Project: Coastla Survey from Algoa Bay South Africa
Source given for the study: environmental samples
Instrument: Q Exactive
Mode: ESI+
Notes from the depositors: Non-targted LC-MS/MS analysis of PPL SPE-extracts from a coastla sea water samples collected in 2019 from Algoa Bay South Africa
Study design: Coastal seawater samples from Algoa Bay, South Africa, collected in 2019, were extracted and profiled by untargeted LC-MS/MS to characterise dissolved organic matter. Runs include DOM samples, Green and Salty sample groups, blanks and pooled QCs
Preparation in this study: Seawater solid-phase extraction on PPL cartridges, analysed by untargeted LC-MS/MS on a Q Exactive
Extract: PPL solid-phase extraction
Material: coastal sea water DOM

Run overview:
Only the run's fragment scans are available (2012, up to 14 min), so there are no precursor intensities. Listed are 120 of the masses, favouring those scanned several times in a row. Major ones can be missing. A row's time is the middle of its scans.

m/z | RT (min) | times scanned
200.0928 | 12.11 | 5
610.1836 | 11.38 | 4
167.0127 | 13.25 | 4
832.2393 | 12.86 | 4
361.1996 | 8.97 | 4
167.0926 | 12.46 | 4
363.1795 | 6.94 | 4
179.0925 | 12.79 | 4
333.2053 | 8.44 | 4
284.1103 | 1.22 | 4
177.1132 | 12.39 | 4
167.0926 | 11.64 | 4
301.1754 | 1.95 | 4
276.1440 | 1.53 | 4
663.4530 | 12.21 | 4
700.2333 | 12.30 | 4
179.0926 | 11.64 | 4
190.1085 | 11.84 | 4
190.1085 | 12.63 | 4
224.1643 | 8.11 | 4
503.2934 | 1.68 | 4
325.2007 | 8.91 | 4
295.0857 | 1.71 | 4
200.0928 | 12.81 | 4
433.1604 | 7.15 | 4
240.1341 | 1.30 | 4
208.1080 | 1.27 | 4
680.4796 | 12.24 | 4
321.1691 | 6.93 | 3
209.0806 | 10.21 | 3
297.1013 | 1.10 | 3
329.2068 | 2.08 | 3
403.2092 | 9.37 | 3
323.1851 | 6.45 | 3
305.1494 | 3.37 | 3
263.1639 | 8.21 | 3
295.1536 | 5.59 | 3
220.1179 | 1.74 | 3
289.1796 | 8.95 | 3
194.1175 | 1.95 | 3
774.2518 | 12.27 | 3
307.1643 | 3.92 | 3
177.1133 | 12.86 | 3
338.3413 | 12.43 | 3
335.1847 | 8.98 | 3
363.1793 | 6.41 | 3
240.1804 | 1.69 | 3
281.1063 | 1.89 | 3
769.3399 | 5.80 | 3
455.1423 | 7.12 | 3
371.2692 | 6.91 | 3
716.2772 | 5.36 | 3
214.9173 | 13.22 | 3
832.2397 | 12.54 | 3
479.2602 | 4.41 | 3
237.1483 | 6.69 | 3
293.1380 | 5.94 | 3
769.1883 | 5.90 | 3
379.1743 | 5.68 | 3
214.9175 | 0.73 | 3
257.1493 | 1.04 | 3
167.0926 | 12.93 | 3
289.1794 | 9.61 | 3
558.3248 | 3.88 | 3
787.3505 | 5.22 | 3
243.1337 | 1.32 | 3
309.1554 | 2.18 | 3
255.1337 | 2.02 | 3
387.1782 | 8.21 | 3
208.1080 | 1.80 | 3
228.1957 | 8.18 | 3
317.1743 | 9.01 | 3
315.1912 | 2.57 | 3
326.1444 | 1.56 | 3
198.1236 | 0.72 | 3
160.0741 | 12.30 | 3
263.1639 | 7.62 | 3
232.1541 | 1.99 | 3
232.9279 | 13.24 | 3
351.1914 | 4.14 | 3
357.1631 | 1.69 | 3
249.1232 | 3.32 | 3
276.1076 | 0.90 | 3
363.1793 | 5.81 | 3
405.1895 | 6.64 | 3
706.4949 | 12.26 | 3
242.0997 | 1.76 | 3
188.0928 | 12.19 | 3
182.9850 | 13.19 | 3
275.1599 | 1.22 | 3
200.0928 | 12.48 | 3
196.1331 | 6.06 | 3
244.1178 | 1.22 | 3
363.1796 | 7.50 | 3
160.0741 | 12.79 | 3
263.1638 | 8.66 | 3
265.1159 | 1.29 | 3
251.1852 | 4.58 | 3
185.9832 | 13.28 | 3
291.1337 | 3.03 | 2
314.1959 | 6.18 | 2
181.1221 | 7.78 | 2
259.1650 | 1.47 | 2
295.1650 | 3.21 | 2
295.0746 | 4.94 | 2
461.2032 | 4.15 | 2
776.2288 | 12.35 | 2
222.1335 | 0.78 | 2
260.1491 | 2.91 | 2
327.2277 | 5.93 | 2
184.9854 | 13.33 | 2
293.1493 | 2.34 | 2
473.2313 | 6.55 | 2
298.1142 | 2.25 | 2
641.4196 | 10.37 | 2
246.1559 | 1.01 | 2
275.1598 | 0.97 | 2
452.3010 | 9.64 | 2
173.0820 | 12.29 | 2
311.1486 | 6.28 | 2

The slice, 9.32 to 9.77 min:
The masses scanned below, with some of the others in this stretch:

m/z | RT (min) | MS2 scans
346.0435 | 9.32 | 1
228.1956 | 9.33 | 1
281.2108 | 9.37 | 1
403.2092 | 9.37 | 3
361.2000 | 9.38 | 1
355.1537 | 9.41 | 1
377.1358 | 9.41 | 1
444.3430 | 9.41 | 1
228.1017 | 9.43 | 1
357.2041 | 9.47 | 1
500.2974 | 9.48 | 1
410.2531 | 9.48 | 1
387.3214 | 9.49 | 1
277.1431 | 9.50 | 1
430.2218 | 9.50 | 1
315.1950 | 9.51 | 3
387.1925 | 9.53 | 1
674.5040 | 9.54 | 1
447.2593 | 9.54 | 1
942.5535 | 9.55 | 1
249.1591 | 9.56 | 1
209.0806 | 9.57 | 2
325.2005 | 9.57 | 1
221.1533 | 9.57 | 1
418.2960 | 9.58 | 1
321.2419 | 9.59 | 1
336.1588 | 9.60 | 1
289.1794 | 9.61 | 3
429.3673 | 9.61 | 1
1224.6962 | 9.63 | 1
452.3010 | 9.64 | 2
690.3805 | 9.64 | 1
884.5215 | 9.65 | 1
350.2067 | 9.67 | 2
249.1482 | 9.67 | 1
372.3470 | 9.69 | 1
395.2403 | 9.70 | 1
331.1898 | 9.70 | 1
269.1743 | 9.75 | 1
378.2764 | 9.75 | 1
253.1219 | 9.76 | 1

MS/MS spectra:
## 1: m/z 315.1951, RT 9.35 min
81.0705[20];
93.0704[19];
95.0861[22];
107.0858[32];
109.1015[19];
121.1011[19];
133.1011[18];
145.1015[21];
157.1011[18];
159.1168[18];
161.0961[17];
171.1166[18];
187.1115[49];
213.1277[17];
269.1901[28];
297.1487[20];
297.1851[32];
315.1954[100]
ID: The ion is C20H27O3+.
Candidates for C20H26O3 [M+H]+, with the chance of each: 26% 4-Oxoretinoic acid, CC(C=CC1=C(C)C(=O)CCC1(C)C)=CC=CC(C)=CC(=O)O; 74% other
Peaks: 81.0705 C6H9+; 93.0704 C7H9+; 95.0861 C7H11+; 107.0858 C8H11+; 109.1015 C8H13+; 121.1011 C9H13+; 133.1011 C10H13+; 145.1015 C11H13+; 157.1011 C12H13+; 159.1168 C12H15+; 161.0961 C11H13O+; 171.1166 C13H15+; 187.1115 C13H15O+; 213.1277 C15H17O+; 269.1901 C19H25O+ (loss of CH2O2); 297.1851 C20H25O2+ (loss of H2O); 315.1954 C20H27O3+ precursor

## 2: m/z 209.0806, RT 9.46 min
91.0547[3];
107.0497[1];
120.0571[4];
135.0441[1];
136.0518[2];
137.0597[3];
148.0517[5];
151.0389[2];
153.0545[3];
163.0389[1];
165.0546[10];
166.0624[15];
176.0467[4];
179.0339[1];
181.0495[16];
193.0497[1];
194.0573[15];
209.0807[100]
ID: The ion is C11H13O4+.
Peaks: 91.0547 C7H7+; 107.0497 C7H7O+; 120.0571 C8H8O+•; 135.0441 C8H7O2+ (loss of C3H6O2); 136.0518 C8H8O2+•; 137.0597 C8H9O2+ (loss of C3H4O2); 148.0517 C9H8O2+•; 151.0389 C8H7O3+ (loss of C3H6O); 153.0545 C8H9O3+ (loss of C3H4O); 163.0389 C9H7O3+ (loss of C2H6O); 165.0546 C9H9O3+ (loss of C2H4O); 166.0624 C9H10O3+•; 176.0467 C10H8O3+•; 179.0339 C9H7O4+ (loss of C2H6); 181.0495 C9H9O4+ (loss of C2H4); 193.0497 C10H9O4+ (loss of CH4); 194.0573 C10H10O4+•; 209.0807 C11H13O4+ precursor

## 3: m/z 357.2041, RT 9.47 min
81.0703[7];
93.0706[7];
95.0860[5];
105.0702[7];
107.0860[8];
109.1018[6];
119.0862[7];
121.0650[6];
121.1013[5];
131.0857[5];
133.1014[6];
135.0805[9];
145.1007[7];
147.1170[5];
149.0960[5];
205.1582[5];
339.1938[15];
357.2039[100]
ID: Ion formula probably C20H30NaO4+. This ion alone may not settle the call.
Peaks: 81.0703 C6H9+; 93.0706 C7H9+; 95.0860 C7H11+; 105.0702 C8H9+; 107.0860 C8H11+; 109.1018 C8H13+; 119.0862 C9H11+; 121.0650 C8H9O+; 121.1013 C9H13+; 131.0857 C10H11+; 133.1014 C10H13+; 135.0805 C9H11O+; 145.1007 C11H13+; 147.1170 C11H15+; 149.0960 C10H13O+; 205.1582 C14H21O+; 339.1938 C20H28NaO3+ (loss of H2O); 357.2039 C20H30NaO4+ precursor

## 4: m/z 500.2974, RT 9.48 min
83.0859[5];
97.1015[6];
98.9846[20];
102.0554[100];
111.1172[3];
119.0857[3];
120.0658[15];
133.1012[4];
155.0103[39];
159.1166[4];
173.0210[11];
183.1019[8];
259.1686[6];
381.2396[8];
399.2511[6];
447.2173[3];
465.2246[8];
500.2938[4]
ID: Ranked ion formulas (unconfirmed): C22H47NO9P+ 0.62; C27H43NNaO6+ 0.12. If right, neutral C22H46NO9P, [M+H]+. Assuming C22H47NO9P+: fragment formulas: 399.2511 C18H40O7P+, 381.2396 C18H38O6P+, 183.1019 C10H15O3+, 173.0210 C3H10O6P+, 155.0103 C3H8O5P+, 133.1012 C10H13+, 120.0658 C4H10NO3+, 102.0554 C4H8NO2+, 98.9846 H4O4P+, 97.1015 C7H13+, 83.0859 C6H11+.

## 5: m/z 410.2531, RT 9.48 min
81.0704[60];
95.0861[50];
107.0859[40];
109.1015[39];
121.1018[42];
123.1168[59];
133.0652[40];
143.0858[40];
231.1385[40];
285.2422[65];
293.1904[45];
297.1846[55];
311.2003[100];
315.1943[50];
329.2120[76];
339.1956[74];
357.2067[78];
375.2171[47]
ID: The ion is C22H36NO6+.
Peaks: 81.0704 C6H9+; 95.0861 C7H11+; 107.0859 C8H11+; 109.1015 C8H13+; 121.1018 C9H13+; 123.1168 C9H15+; 133.0652 C9H9O+; 143.0858 C11H11+; 231.1385 C15H19O2+; 285.2422 C17H33O3+; 293.1904 C21H25O+; 297.1846 C20H25O2+; 311.2003 C21H27O2+; 329.2120 C21H29O3+; 339.1956 C22H27O3+; 357.2067 C22H29O4+ (loss of 2 H2O + NH3); 375.2171 C22H31O5+ (loss of H2O + NH3)

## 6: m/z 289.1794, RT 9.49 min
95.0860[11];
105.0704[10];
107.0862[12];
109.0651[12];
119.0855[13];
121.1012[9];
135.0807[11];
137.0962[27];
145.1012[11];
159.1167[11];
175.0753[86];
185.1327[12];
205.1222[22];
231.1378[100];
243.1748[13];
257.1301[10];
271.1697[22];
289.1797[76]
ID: The ion is C18H25O3+.
Peaks: 95.0860 C7H11+; 105.0704 C8H9+; 107.0862 C8H11+; 109.0651 C7H9O+; 119.0855 C9H11+; 121.1012 C9H13+; 135.0807 C9H11O+; 137.0962 C9H13O+; 145.1012 C11H13+; 159.1167 C12H15+; 175.0753 C11H11O2+; 185.1327 C14H17+; 205.1222 C13H17O2+ (loss of C5H8O); 231.1378 C15H19O2+ (loss of C3H6O); 243.1748 C17H23O+ (loss of CH2O2); 271.1697 C18H23O2+ (loss of H2O); 289.1797 C18H25O3+ precursor

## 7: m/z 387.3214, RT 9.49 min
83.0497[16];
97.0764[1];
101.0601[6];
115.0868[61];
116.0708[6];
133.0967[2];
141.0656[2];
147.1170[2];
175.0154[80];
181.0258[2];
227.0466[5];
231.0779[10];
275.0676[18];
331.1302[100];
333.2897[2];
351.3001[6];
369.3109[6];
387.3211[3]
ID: The ion is C21H43N2O4+.

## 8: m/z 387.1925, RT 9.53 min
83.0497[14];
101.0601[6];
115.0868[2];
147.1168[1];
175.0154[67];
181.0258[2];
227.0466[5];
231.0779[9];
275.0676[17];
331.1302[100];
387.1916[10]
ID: Ion formula probably C21H27N2O5+.
Peaks: 83.0497 C5H7O+; 101.0601 C5H9O2+; 227.0466 C12H7N2O3+; 231.0779 C12H11N2O3+; 275.0676 C13H11N2O5+; 331.1302 C17H19N2O5+ (loss of C4H8); 387.1916 C21H27N2O5+ precursor

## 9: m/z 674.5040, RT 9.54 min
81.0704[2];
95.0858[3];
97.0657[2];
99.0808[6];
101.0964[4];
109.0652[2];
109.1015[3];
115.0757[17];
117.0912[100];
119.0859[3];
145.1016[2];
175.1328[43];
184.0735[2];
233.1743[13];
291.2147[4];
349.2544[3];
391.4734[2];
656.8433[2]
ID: Likely PPG (11), CC(O)COC(C)COC(C)COC(C)COC(C)COC(C)COC(C)COC(C)COC(C)COC(C)COC(C)CO (C33H68O12, [M+NH4]+).
Candidates for C33H68O12 [M+NH4]+, with the chance of each: 70% PPG (11), CC(O)COC(C)COC(C)COC(C)COC(C)COC(C)COC(C)COC(C)COC(C)COC(C)COC(C)CO; 30% other
Peaks: 99.0808 C6H11O+; 115.0757 C6H11O2+; 117.0912 C6H13O2+; 175.1328 C9H19O3+; 233.1743 C12H25O4+

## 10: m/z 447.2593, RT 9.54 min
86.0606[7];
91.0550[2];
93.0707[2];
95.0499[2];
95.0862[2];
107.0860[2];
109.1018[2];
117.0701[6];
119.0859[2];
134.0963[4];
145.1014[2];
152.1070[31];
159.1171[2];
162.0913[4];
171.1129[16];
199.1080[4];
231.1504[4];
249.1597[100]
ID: Small ions: 171.1129 C8H15N2O2+, 152.1070 C9H14NO+, 117.0701 C9H9+, 86.0606 C4H8NO+. Ranked ion formulas (unconfirmed): C23H35N4O5+ 0.17.

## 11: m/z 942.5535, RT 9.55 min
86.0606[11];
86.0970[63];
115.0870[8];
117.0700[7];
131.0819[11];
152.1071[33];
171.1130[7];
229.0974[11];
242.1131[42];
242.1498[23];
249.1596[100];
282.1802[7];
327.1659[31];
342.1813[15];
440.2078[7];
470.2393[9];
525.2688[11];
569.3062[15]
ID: Small ions: 171.1130 C8H15N2O2+, 152.1071 C9H14NO+, 131.0819 C5H11N2O2+, 117.0700 C9H9+, 115.0870 C5H11N2O+, 86.0970 C5H12N+, 86.0606 C4H8NO+. Often a marker: 86.0970 (leucine or isoleucine immonium); isomers are possible.

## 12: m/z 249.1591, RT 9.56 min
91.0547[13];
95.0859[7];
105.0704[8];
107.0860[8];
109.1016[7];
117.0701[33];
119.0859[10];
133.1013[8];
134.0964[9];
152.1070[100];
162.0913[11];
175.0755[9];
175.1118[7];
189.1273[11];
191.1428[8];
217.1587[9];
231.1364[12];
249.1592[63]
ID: Ion C14H21N2O2+, likely [M+H]+ of C14H20N2O2; structure open. Likely class: Carboxylic acids and derivatives.
Candidates for C14H20N2O2 [M+H]+, with the chance of each: 23% O=C(NC(CO)Cc1ccccc1)C1CCCN1; 77% other
Peaks: 91.0547 C7H7+; 95.0859 C7H11+; 105.0704 C8H9+; 107.0860 C8H11+; 109.1016 C8H13+; 117.0701 C9H9+; 119.0859 C9H11+; 133.1013 C10H13+; 134.0964 C9H12N+; 152.1070 C9H14NO+ (loss of C5H7NO); 162.0913 C10H12NO+ (loss of C4H9NO); 175.0755 C11H11O2+ (loss of C3H10N2); 175.1118 C12H15O+ (loss of C2H6N2O); 189.1273 C13H17O+ (loss of CH4N2O); 191.1428 C13H19O+ (loss of CH2N2O); 249.1592 C14H21N2O2+ precursor

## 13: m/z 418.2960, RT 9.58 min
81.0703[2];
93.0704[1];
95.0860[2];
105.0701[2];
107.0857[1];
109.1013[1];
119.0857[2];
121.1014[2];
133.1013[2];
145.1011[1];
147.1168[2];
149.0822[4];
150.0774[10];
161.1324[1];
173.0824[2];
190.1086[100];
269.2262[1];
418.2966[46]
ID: Ranked ion formulas (unconfirmed): C26H36N5+ 0.85. Assuming C26H36N5+: assigned ions: 190.1086 C9H12N5+, 150.0774 C6H8N5+.

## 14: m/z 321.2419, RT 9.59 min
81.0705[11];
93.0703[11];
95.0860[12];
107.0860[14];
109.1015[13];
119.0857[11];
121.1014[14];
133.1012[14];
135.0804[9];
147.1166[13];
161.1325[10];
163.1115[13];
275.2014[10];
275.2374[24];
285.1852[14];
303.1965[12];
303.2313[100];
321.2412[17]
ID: The ion is C20H33O3+.
Peaks: 81.0705 C6H9+; 93.0703 C7H9+; 95.0860 C7H11+; 107.0860 C8H11+; 109.1015 C8H13+; 119.0857 C9H11+; 121.1014 C9H13+; 133.1012 C10H13+; 135.0804 C9H11O+; 147.1166 C11H15+; 161.1325 C12H17+; 163.1115 C11H15O+; 275.2014 C18H27O2+ (loss of C2H6O); 275.2374 C19H31O+ (loss of CH2O2); 321.2412 C20H33O3+ precursor

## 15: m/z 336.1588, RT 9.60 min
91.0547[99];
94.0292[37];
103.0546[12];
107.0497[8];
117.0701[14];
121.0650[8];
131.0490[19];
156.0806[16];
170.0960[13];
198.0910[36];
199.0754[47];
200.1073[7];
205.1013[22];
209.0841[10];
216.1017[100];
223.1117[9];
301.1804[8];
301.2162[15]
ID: Ion formula probably C21H22NO3+.
Peaks: 91.0547 C7H7+; 94.0292 C5H4NO+; 103.0546 C8H7+; 107.0497 C7H7O+; 117.0701 C9H9+; 121.0650 C8H9O+; 131.0490 C9H7O+; 156.0806 C11H10N+; 170.0960 C12H12N+; 198.0910 C13H12NO+; 199.0754 C13H11O2+; 200.1073 C13H14NO+; 205.1013 C16H13+; 216.1017 C13H14NO2+; 223.1117 C16H15O+

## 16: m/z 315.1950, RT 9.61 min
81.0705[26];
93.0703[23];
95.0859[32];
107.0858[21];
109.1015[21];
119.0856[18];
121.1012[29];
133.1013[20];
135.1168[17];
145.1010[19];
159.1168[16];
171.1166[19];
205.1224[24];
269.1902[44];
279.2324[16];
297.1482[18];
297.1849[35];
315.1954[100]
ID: The ion is C20H27O3+.
Peaks: 81.0705 C6H9+; 93.0703 C7H9+; 95.0859 C7H11+; 107.0858 C8H11+; 109.1015 C8H13+; 119.0856 C9H11+; 121.1012 C9H13+; 133.1013 C10H13+; 135.1168 C10H15+; 145.1010 C11H13+; 159.1168 C12H15+; 171.1166 C13H15+; 205.1224 C13H17O2+; 269.1902 C19H25O+ (loss of CH2O2); 297.1849 C20H25O2+ (loss of H2O); 315.1954 C20H27O3+ precursor

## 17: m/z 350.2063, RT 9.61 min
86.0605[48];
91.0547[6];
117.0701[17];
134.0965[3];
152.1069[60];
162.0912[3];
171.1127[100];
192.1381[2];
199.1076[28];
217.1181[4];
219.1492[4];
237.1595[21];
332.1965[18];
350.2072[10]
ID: Ion C18H28N3O4+, likely [M+H]+ of C18H27N3O4; structure open.
Peaks: 86.0605 C4H8NO+; 91.0547 C7H7+; 117.0701 C9H9+; 152.1069 C9H14NO+; 171.1127 C8H15N2O2+; 199.1076 C9H15N2O3+; 217.1181 C9H17N2O4+; 219.1492 C13H19N2O+; 237.1595 C13H21N2O2+; 332.1965 C18H26N3O3+ (loss of H2O); 350.2072 C18H28N3O4+ precursor

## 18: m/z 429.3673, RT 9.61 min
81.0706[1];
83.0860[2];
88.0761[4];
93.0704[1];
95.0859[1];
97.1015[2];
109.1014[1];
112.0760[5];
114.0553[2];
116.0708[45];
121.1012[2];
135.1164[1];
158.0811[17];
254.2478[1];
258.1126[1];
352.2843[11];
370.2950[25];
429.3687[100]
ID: Ion formula probably C24H49N2O4+.
Peaks: 83.0860 C6H11+; 88.0761 C4H10NO+; 112.0760 C6H10NO+; 116.0708 C5H10NO2+; 158.0811 C7H12NO3+; 352.2843 C21H38NO3+; 370.2950 C21H40NO4+ (loss of C3H9N); 429.3687 C24H49N2O4+ precursor

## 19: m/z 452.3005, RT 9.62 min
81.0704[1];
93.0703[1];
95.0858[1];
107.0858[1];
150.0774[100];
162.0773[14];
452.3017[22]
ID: Ion C26H38N5O2+, likely [M]+ of C26H38N5O2; structure open.
Peaks: 150.0774 C6H8N5+; 162.0773 C7H8N5+; 452.3017 C26H38N5O2+ precursor

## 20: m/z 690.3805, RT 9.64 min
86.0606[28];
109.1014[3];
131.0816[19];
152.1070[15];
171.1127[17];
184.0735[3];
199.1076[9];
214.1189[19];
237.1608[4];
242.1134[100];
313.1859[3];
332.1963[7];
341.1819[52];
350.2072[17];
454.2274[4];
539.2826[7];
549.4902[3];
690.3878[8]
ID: Small ions: 152.1070 C9H14NO+, 131.0816 C5H11N2O2+, 86.0606 C4H8NO+.

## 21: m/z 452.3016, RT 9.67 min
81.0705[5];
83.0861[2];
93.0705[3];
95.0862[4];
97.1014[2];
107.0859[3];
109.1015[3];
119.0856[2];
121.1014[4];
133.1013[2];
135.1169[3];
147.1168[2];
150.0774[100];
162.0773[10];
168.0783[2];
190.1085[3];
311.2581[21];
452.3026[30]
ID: Ion C26H38N5O2+, likely [M]+ of C26H38N5O2; structure open. Likely class: Prenol lipids.
Peaks: 81.0705 C6H9+; 150.0774 C6H8N5+; 162.0773 C7H8N5+; 452.3026 C26H38N5O2+ precursor

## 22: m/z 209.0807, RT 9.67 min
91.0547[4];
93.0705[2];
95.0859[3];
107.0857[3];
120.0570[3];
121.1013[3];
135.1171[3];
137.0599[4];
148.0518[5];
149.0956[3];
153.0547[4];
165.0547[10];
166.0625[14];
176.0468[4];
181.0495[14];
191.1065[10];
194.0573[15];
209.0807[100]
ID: The ion is C11H13O4+.
Peaks: 91.0547 C7H7+; 93.0705 C7H9+; 95.0859 C7H11+; 107.0857 C8H11+; 120.0570 C8H8O+•; 121.1013 C9H13+ (loss of C2O4); 137.0599 C8H9O2+ (loss of C3H4O2); 148.0518 C9H8O2+•; 153.0547 C8H9O3+ (loss of C3H4O); 165.0547 C9H9O3+ (loss of C2H4O); 166.0625 C9H10O3+•; 176.0468 C10H8O3+•; 181.0495 C9H9O4+ (loss of C2H4); 194.0573 C10H10O4+•; 209.0807 C11H13O4+ precursor

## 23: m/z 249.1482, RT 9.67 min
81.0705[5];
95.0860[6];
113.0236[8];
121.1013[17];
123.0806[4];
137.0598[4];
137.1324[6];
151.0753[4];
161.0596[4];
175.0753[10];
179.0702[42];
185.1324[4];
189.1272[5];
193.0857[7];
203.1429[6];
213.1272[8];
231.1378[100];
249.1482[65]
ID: Ion C15H21O3+, likely [M+H]+ of C15H20O3; structure open.
Peaks: 81.0705 C6H9+; 95.0860 C7H11+; 113.0236 C5H5O3+; 121.1013 C9H13+; 123.0806 C8H11O+; 137.0598 C8H9O2+; 137.1324 C10H17+; 151.0753 C9H11O2+ (loss of C6H10O); 175.0753 C11H11O2+ (loss of C4H10O); 179.0702 C10H11O3+ (loss of C5H10); 185.1324 C14H17+ (loss of CH2O2 + H2O); 189.1272 C13H17O+ (loss of C2H4O2); 193.0857 C11H13O3+ (loss of C4H8); 203.1429 C14H19O+ (loss of CH2O2); 213.1272 C15H17O+ (loss of 2 H2O); 231.1378 C15H19O2+ (loss of H2O); 249.1482 C15H21O3+ precursor

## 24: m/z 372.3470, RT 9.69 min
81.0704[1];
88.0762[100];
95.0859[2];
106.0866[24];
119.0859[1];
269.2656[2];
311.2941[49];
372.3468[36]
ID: Ion C22H46NO3+, likely [M+H]+ of C22H45NO3; structure open.
Candidates for C22H45NO3 [M+H]+, with the chance of each: 28% N,N-bis(2-hydroxyethyl)octadecanamide, CCCCCCCCCCCCCCCCCC(=O)N(CCO)CCO; 24% 2-(2-hydroxyethylamino)ethyl octadecanoate, CCCCCCCCCCCCCCCCCC(=O)OCCNCCO; 48% other
Peaks: 88.0762 C4H10NO+; 106.0866 C4H12NO2+; 311.2941 C20H39O2+ (loss of C2H7NO); 372.3468 C22H46NO3+ precursor

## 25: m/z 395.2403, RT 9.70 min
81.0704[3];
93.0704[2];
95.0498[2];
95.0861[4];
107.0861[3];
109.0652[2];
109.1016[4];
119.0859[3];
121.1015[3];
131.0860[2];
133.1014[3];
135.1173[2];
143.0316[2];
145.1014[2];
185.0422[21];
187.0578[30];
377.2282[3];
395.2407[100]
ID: Ion C20H36NaO6+, likely [M+Na]+ of C20H36O6; structure open.
Peaks: 81.0704 C6H9+; 93.0704 C7H9+; 95.0498 C6H7O+; 95.0861 C7H11+; 107.0861 C8H11+; 109.0652 C7H9O+; 109.1016 C8H13+; 119.0859 C9H11+; 121.1015 C9H13+; 131.0860 C10H11+; 133.1014 C10H13+; 135.1173 C10H15+; 143.0316 C4H8NaO4+; 145.1014 C11H13+; 185.0422 C6H10NaO5+; 187.0578 C6H12NaO5+; 395.2407 C20H36NaO6+ precursor

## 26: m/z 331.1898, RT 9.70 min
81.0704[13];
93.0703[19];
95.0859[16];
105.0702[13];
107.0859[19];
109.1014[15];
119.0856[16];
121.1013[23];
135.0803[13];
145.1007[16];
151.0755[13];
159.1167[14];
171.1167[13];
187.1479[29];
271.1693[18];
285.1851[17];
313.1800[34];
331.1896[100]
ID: The ion is C20H27O4+.
Peaks: 81.0704 C6H9+; 93.0703 C7H9+; 95.0859 C7H11+; 105.0702 C8H9+; 107.0859 C8H11+; 109.1014 C8H13+; 119.0856 C9H11+; 121.1013 C9H13+; 135.0803 C9H11O+; 145.1007 C11H13+; 151.0755 C9H11O2+; 159.1167 C12H15+; 171.1167 C13H15+; 187.1479 C14H19+; 271.1693 C18H23O2+ (loss of C2H4O2); 285.1851 C19H25O2+ (loss of CH2O2); 313.1800 C20H25O3+ (loss of H2O); 331.1896 C20H27O4+ precursor

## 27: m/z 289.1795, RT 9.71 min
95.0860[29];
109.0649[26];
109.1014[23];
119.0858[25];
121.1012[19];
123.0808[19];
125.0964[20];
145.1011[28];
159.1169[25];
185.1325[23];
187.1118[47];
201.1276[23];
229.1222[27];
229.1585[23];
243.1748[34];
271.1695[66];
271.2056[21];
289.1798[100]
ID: The ion is C18H25O3+.
Candidates for C18H24O3 [M+H]+, with the chance of each: 23% CC(=O)C=CC=C(C)C=CC1=C(C)C(=O)C(O)CC1(C)C; 77% other
Peaks: 95.0860 C7H11+; 109.0649 C7H9O+; 109.1014 C8H13+; 119.0858 C9H11+; 121.1012 C9H13+; 123.0808 C8H11O+; 125.0964 C8H13O+; 145.1011 C11H13+; 159.1169 C12H15+; 185.1325 C14H17+; 187.1118 C13H15O+; 201.1276 C14H17O+ (loss of C4H8O2); 229.1222 C15H17O2+ (loss of C3H8O); 229.1585 C16H21O+ (loss of C2H4O2); 243.1748 C17H23O+ (loss of CH2O2); 271.1695 C18H23O2+ (loss of H2O); 289.1798 C18H25O3+ precursor

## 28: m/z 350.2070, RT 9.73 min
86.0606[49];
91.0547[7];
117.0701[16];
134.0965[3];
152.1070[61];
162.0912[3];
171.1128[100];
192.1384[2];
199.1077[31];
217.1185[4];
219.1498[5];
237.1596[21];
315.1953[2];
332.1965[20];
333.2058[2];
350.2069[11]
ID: Ion C18H28N3O4+, likely [M+H]+ of C18H27N3O4; structure open.
Peaks: 86.0606 C4H8NO+; 91.0547 C7H7+; 117.0701 C9H9+; 152.1070 C9H14NO+; 171.1128 C8H15N2O2+; 199.1077 C9H15N2O3+; 219.1498 C13H19N2O+; 237.1596 C13H21N2O2+; 332.1965 C18H26N3O3+ (loss of H2O); 350.2069 C18H28N3O4+ precursor

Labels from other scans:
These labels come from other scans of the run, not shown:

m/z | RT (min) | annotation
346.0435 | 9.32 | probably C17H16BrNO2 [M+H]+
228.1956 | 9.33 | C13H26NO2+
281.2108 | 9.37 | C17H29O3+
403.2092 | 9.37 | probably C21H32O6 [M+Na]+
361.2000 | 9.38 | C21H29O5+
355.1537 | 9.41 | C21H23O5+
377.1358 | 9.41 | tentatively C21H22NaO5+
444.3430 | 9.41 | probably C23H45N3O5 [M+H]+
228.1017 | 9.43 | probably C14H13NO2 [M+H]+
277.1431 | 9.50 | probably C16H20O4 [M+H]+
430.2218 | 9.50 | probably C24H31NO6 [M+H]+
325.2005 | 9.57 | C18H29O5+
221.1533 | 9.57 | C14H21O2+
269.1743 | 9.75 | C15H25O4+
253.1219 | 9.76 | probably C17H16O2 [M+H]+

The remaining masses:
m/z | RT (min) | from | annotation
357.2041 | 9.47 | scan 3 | tentatively C20H30NaO4+
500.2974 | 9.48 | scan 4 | no label
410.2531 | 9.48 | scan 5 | C22H36NO6+
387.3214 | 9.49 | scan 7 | probably C21H43N2O4+
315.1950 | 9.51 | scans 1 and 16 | C20H27O3+
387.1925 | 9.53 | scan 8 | tentatively C21H27N2O5+
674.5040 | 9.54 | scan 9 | likely PPG (11), C33H68O12 [M+NH4]+, usually a lab contaminant
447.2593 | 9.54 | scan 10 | no label
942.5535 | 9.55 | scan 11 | no label
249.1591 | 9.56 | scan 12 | probably C14H20N2O2 [M+H]+
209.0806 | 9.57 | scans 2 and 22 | C11H13O4+
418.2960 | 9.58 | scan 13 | no label
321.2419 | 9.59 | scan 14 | C20H33O3+
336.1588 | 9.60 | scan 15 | tentatively C21H22NO3+
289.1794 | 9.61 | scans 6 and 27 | C18H25O3+
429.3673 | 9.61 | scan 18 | tentatively C24H49N2O4+
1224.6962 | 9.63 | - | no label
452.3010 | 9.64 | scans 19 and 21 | probably C26H38N5O2 [M]+
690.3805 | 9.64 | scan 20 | no label
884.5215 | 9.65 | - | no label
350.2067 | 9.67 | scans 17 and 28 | probably C18H27N3O4 [M+H]+
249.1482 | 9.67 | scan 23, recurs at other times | probably C15H20O3 [M+H]+ (perhaps background, or a peak's tail)
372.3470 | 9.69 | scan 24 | probably C22H45NO3 [M+H]+
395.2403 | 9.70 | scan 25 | probably C20H36O6 [M+Na]+
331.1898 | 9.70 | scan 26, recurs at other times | C20H27O4+ (perhaps background, or a peak's tail)
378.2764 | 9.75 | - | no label